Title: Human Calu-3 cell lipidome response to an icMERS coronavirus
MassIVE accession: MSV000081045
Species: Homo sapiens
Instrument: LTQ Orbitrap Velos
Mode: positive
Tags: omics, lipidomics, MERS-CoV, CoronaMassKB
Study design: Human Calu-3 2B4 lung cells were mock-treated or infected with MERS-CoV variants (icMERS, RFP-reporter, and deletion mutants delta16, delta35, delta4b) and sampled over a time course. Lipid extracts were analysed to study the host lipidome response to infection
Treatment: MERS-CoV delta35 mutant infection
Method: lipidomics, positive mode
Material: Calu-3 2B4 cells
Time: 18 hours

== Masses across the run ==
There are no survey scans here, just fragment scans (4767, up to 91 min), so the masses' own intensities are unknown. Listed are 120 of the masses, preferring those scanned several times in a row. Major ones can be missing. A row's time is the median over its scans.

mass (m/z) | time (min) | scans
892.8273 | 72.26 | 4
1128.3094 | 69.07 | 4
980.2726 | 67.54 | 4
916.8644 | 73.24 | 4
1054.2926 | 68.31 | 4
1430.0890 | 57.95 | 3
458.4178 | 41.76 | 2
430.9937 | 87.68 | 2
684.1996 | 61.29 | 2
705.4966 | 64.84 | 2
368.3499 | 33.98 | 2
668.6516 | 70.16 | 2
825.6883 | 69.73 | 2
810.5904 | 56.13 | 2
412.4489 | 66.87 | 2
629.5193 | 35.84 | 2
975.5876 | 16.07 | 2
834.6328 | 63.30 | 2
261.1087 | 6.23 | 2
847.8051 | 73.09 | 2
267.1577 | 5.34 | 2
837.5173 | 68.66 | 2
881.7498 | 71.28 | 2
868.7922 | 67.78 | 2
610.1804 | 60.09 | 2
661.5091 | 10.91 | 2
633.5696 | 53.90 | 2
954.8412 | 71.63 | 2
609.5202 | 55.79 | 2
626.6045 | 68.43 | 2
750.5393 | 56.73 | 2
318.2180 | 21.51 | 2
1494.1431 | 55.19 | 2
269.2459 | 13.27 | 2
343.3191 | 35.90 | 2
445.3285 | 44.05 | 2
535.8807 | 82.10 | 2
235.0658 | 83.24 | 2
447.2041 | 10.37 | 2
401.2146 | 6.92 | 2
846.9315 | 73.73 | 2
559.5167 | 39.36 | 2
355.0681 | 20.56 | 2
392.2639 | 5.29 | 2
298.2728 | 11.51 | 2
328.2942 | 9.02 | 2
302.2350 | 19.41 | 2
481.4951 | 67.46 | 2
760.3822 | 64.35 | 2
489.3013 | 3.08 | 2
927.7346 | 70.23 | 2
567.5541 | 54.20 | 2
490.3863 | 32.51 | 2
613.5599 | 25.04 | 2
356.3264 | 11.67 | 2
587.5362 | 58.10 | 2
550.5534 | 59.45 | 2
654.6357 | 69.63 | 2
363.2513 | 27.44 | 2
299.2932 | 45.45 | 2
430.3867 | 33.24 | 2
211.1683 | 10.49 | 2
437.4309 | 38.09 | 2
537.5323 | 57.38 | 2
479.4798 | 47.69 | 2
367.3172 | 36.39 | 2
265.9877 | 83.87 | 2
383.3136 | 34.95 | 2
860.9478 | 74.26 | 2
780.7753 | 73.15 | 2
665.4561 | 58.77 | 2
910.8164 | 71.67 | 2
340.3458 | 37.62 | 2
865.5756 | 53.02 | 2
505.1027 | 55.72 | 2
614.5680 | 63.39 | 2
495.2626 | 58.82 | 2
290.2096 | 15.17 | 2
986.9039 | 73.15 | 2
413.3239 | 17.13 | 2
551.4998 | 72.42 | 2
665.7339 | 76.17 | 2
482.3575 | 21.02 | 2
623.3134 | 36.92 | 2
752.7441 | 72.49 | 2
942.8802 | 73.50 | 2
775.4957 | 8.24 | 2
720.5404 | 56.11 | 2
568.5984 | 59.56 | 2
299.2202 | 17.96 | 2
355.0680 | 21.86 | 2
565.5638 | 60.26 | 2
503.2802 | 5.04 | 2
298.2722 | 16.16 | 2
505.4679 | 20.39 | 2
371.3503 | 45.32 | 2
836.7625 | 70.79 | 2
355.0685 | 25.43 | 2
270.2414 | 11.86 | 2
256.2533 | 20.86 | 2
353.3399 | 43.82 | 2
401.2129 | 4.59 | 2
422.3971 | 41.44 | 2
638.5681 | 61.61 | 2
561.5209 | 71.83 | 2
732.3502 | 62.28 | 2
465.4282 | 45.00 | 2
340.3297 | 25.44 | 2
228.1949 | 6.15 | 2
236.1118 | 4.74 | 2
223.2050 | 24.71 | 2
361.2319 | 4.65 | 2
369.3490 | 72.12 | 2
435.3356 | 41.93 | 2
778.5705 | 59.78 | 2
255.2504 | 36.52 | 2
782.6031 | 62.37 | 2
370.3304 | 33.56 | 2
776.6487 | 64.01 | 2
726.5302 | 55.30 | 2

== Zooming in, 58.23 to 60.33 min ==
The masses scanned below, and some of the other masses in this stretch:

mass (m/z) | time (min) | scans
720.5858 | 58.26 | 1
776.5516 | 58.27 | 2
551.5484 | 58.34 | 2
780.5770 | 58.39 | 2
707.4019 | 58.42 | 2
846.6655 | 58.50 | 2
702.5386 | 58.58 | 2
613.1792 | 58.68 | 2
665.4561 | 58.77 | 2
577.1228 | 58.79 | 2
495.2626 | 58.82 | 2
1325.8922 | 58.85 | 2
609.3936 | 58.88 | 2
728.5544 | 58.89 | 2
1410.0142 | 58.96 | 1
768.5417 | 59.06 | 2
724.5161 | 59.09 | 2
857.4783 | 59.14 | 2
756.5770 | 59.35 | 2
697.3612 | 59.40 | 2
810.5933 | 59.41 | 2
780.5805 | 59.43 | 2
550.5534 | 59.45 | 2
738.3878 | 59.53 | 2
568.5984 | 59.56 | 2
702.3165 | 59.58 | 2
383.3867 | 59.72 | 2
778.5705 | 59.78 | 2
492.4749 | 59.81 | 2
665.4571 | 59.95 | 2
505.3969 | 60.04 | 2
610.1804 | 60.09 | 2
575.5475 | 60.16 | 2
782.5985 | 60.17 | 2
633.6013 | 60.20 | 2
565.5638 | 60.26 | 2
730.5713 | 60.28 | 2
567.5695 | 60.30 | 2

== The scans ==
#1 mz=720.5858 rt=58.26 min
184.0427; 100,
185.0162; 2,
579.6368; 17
Tentative composition C40H83NO7P+. Class: Glycerophospholipids.

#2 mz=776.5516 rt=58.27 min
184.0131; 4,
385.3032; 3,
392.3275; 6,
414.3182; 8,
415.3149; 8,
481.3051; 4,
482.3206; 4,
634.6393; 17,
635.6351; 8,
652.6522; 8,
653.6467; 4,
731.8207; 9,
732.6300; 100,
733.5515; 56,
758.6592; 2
Tentative composition C45H79NO7P+. This scan alone may not settle the call. Some main peaks are unassigned, so the spectrum may be mixed.

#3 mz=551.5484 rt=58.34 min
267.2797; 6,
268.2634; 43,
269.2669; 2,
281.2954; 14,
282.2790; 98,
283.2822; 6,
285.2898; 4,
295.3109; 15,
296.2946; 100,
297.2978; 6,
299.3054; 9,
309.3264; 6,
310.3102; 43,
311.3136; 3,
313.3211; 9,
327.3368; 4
[M+H]+ of C35H70N2O2; a weak lead is N-[2-(hexadecanoylamino)ethyl]heptadecanamide, CCCCCCCCCCCCCCCCC(=O)NCCNC(=O)CCCCCCCCCCCCCCC or something close to it.
Peak formulas, by exact mass: m/z 313.3211 C19H41N2O+ | m/z 310.3102 C20H40NO+ | m/z 309.3264 C20H41N2+ | m/z 299.3054 C18H39N2O+ | m/z 296.2946 C19H38NO+ | m/z 295.3109 C19H39N2+ | m/z 282.2790 C18H36NO+ | m/z 281.2954 C18H37N2+ | m/z 268.2634 C17H34NO+ | m/z 267.2797 C17H35N2+

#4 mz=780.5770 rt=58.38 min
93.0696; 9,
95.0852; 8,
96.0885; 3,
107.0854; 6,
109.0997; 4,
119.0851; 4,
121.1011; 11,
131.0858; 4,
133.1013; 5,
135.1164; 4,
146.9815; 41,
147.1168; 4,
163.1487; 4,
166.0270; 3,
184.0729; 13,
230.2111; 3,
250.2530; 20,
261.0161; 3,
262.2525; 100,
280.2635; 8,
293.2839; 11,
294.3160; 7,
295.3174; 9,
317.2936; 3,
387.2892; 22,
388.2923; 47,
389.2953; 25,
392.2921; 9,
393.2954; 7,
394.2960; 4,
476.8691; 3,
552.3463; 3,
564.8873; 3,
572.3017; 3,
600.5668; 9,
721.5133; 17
Tentative composition C45H81NO7P+. The selected precursor is its M+2 isotope peak.

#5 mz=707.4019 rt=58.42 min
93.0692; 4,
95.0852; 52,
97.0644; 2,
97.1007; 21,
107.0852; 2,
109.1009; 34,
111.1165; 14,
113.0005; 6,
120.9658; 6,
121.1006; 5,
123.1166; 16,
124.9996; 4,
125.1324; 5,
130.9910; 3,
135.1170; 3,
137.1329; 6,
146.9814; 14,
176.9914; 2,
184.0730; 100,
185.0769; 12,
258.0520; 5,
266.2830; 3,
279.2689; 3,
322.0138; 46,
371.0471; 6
Fragments with one fitting formula: 137.1329 C10H17+, 125.1324 C9H17+, 123.1166 C9H15+, 111.1165 C8H15+, 109.1009 C8H13+, 97.1007 C7H13+, 95.0852 C7H11+. Formula: undetermined. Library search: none.

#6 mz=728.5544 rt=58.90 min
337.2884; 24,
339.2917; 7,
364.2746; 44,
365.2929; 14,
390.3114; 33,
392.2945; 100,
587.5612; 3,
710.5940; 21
Likely formula C41H78NO7P ([M+H]+, ion C41H79NO7P+).
Peak formulas, by exact mass: m/z 392.2945 C27H38NO+ | m/z 390.3114 C21H45NO3P+ | m/z 365.2929 C22H39NO3+• | m/z 337.2884 C25H37+

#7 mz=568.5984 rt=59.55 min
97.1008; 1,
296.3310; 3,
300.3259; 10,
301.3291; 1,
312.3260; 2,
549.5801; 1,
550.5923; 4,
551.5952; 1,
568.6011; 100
Likely formula C37H77NO2 ([M+H]+, ion C37H78NO2+).
Peak formulas, by exact mass: m/z 568.6011 C37H78NO2+ precursor | m/z 550.5923 C37H76NO+ (H2O lost) | m/z 312.3260 C20H42NO+ | m/z 300.3259 C19H42NO+ | m/z 296.3310 C20H42N+ | m/z 97.1008 C7H13+

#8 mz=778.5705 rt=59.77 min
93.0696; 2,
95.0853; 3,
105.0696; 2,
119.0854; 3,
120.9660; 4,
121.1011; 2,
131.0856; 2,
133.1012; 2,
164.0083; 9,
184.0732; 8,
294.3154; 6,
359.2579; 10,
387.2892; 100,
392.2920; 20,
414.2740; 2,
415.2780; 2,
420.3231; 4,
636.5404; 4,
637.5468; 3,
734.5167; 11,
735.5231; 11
Lipid PE O-40:6 (C45H80NO7P, [M+H]+), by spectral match.
Peak formulas, by exact mass: m/z 420.3231 C22H47NO4P+ | m/z 392.2920 C20H43NO4P+ | m/z 387.2892 C25H39O3+ | m/z 359.2579 C23H35O3+ | m/z 294.3154 C20H40N+ | m/z 184.0732 C5H15NO4P+ | m/z 133.1012 C10H13+ | m/z 131.0856 C10H11+ | m/z 121.1011 C9H13+ | m/z 119.0854 C9H11+ | m/z 105.0696 C8H9+ | m/z 95.0853 C7H11+ | m/z 93.0696 C7H9+

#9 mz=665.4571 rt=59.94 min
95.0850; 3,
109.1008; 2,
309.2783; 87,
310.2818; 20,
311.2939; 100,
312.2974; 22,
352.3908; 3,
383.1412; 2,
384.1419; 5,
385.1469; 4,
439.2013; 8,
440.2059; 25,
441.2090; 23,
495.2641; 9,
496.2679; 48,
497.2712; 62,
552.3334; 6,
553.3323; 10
Tentative composition C42H64O4P+. The selected precursor is its M+2 isotope peak.

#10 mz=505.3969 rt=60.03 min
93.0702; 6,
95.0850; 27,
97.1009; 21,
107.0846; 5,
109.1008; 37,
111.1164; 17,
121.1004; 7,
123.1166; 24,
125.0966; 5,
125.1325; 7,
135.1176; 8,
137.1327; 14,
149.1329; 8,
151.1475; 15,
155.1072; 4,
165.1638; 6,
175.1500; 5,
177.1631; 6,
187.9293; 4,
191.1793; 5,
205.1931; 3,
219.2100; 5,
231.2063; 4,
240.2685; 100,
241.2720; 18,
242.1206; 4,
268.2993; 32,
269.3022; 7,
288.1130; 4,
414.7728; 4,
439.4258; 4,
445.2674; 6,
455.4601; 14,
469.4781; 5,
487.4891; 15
Tentative composition C30H53N2O4+. This scan alone may not settle the call.
Peak formulas, by exact mass: m/z 268.2993 C18H38N+ | m/z 240.2685 C16H34N+ | m/z 219.2100 C16H27+ | m/z 191.1793 C14H23+ | m/z 177.1631 C13H21+ | m/z 165.1638 C12H21+ | m/z 151.1475 C11H19+ | m/z 149.1329 C11H17+ | m/z 137.1327 C10H17+ | m/z 135.1176 C10H15+ | m/z 125.1325 C9H17+ | m/z 125.0966 C8H13O+ | m/z 123.1166 C9H15+ | m/z 121.1004 C9H13+ | m/z 111.1164 C8H15+ | m/z 109.1008 C8H13+ | m/z 107.0846 C8H11+ | m/z 97.1009 C7H13+ | m/z 95.0850 C7H11+ | m/z 93.0702 C7H9+

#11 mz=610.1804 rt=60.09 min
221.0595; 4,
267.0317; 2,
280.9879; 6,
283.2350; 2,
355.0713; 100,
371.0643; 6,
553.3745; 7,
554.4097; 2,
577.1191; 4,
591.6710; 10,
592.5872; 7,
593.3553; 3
Reads as siloxane background ion. This scan alone may not settle the call.

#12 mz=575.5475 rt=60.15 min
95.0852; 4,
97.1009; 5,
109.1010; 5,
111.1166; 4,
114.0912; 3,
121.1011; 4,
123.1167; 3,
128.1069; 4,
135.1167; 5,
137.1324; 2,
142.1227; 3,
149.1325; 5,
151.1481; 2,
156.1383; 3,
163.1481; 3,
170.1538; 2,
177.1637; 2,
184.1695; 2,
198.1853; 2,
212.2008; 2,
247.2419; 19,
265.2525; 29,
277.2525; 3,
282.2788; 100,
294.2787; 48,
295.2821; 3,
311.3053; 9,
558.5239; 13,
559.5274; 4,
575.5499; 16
Ion formula C37H71N2O2+; adduct and structure open.
Peak formulas, by exact mass: m/z 575.5499 C37H71N2O2+ precursor | m/z 558.5239 C37H68NO2+ (NH3 lost) | m/z 311.3053 C19H39N2O+ | m/z 294.2787 C19H36NO+ | m/z 282.2788 C18H36NO+ | m/z 265.2525 C18H33O+ | m/z 247.2419 C18H31+ | m/z 149.1325 C11H17+ | m/z 135.1167 C10H15+ | m/z 111.1166 C8H15+ | m/z 109.1010 C8H13+ | m/z 97.1009 C7H13+ | m/z 95.0852 C7H11+

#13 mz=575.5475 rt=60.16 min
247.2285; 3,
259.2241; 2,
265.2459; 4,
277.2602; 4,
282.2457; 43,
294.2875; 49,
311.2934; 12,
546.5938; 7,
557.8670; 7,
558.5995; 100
Ion formula C37H71N2O2+; adduct and structure open. This scan alone may not settle the call. Some main peaks are unassigned, so the spectrum may be mixed.

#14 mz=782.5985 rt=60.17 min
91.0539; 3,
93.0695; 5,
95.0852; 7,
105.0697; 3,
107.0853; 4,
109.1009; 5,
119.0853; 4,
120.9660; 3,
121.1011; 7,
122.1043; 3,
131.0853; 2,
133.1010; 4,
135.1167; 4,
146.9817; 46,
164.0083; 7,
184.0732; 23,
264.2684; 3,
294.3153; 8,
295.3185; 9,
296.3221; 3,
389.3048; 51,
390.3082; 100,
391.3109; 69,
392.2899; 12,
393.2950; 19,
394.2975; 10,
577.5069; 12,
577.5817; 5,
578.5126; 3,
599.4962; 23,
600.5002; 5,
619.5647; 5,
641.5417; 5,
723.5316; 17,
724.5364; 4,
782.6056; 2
Tentative composition C45H85NO7P+. This scan alone may not settle the call.

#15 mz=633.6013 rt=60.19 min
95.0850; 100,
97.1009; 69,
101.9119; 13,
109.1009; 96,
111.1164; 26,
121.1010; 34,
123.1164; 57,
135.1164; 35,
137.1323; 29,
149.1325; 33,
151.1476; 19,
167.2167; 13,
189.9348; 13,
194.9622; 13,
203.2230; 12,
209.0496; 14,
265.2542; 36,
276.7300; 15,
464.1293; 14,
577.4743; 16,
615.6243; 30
Fragments with one fitting formula: 151.1476 C11H19+, 149.1325 C11H17+, 137.1323 C10H17+, 135.1164 C10H15+, 123.1164 C9H15+, 121.1010 C9H13+, 111.1164 C8H15+, 109.1009 C8H13+, 97.1009 C7H13+, 95.0850 C7H11+. Formula: undetermined. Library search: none.

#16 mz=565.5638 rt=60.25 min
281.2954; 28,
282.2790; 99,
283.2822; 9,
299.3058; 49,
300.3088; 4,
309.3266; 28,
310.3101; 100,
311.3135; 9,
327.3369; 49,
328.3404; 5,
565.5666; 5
[M+H]+ of C36H72N2O2; probably N-[2-(hexadecanoylamino)ethyl]octadecanamide, CCCCCCCCCCCCCCCCCC(=O)NCCNC(=O)CCCCCCCCCCCCCCC or a near isomer.
Peak formulas, by exact mass: m/z 565.5666 C36H73N2O2+ precursor | m/z 327.3369 C20H43N2O+ | m/z 310.3101 C20H40NO+ | m/z 309.3266 C20H41N2+ | m/z 299.3058 C18H39N2O+ | m/z 282.2790 C18H36NO+ | m/z 281.2954 C18H37N2+

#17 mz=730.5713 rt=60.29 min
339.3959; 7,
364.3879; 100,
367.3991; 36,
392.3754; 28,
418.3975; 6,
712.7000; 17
Tentative composition C41H81NO7P+. This scan alone may not settle the call. Some main peaks are unassigned, so the spectrum may be mixed.

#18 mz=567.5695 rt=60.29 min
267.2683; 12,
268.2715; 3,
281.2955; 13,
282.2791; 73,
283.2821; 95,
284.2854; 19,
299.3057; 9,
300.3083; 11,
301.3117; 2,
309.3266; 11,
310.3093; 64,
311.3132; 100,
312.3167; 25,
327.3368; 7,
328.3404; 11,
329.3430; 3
Ion formula C36H73N2O2+; adduct and structure open. The selected precursor is its M+2 isotope peak.

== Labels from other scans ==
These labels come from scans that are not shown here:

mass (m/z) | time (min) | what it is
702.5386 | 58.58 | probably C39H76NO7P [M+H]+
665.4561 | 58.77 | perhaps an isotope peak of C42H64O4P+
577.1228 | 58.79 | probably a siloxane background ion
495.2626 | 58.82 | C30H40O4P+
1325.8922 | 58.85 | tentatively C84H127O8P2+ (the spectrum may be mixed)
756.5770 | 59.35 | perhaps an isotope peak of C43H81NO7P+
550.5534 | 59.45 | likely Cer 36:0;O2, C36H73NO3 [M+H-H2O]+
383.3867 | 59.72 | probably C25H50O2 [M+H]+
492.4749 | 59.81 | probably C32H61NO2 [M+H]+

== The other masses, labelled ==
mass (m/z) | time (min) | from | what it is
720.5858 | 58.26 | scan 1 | tentatively C40H83NO7P+
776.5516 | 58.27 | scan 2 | tentatively C45H79NO7P+ (the spectrum may be mixed)
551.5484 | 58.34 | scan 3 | tentatively N-[2-(hexadecanoylamino)ethyl]heptadecanamide or an isomer, C35H70N2O2 [M+H]+, usually a lab contaminant
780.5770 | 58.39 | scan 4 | perhaps an isotope peak of C45H81NO7P+
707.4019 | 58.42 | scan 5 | unknown
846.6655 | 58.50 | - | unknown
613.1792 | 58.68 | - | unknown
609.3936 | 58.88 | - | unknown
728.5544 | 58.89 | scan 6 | probably C41H78NO7P [M+H]+
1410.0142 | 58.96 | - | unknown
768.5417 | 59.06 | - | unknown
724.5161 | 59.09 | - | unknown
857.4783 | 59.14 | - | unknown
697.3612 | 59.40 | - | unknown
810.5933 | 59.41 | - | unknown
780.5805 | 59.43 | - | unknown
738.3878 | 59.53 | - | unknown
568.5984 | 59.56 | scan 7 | probably C37H77NO2 [M+H]+
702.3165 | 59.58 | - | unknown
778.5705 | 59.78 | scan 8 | putatively PE O-40:6, C45H80NO7P [M+H]+
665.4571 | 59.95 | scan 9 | perhaps an isotope peak of C42H64O4P+
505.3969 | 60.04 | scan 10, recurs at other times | tentatively C30H53N2O4+ (perhaps background, or a peak's tail)
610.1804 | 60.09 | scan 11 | probably a siloxane background ion
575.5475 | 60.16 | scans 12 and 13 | C37H71N2O2+
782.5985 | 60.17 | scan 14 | tentatively C45H85NO7P+
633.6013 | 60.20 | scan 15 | unknown
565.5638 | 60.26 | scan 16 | likely N-[2-(hexadecanoylamino)ethyl]octadecanamide or an isomer, C36H72N2O2 [M+H]+, usually a lab contaminant
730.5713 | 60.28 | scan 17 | tentatively C41H81NO7P+ (the spectrum may be mixed)
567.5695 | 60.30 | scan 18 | perhaps an isotope peak of C36H73N2O2+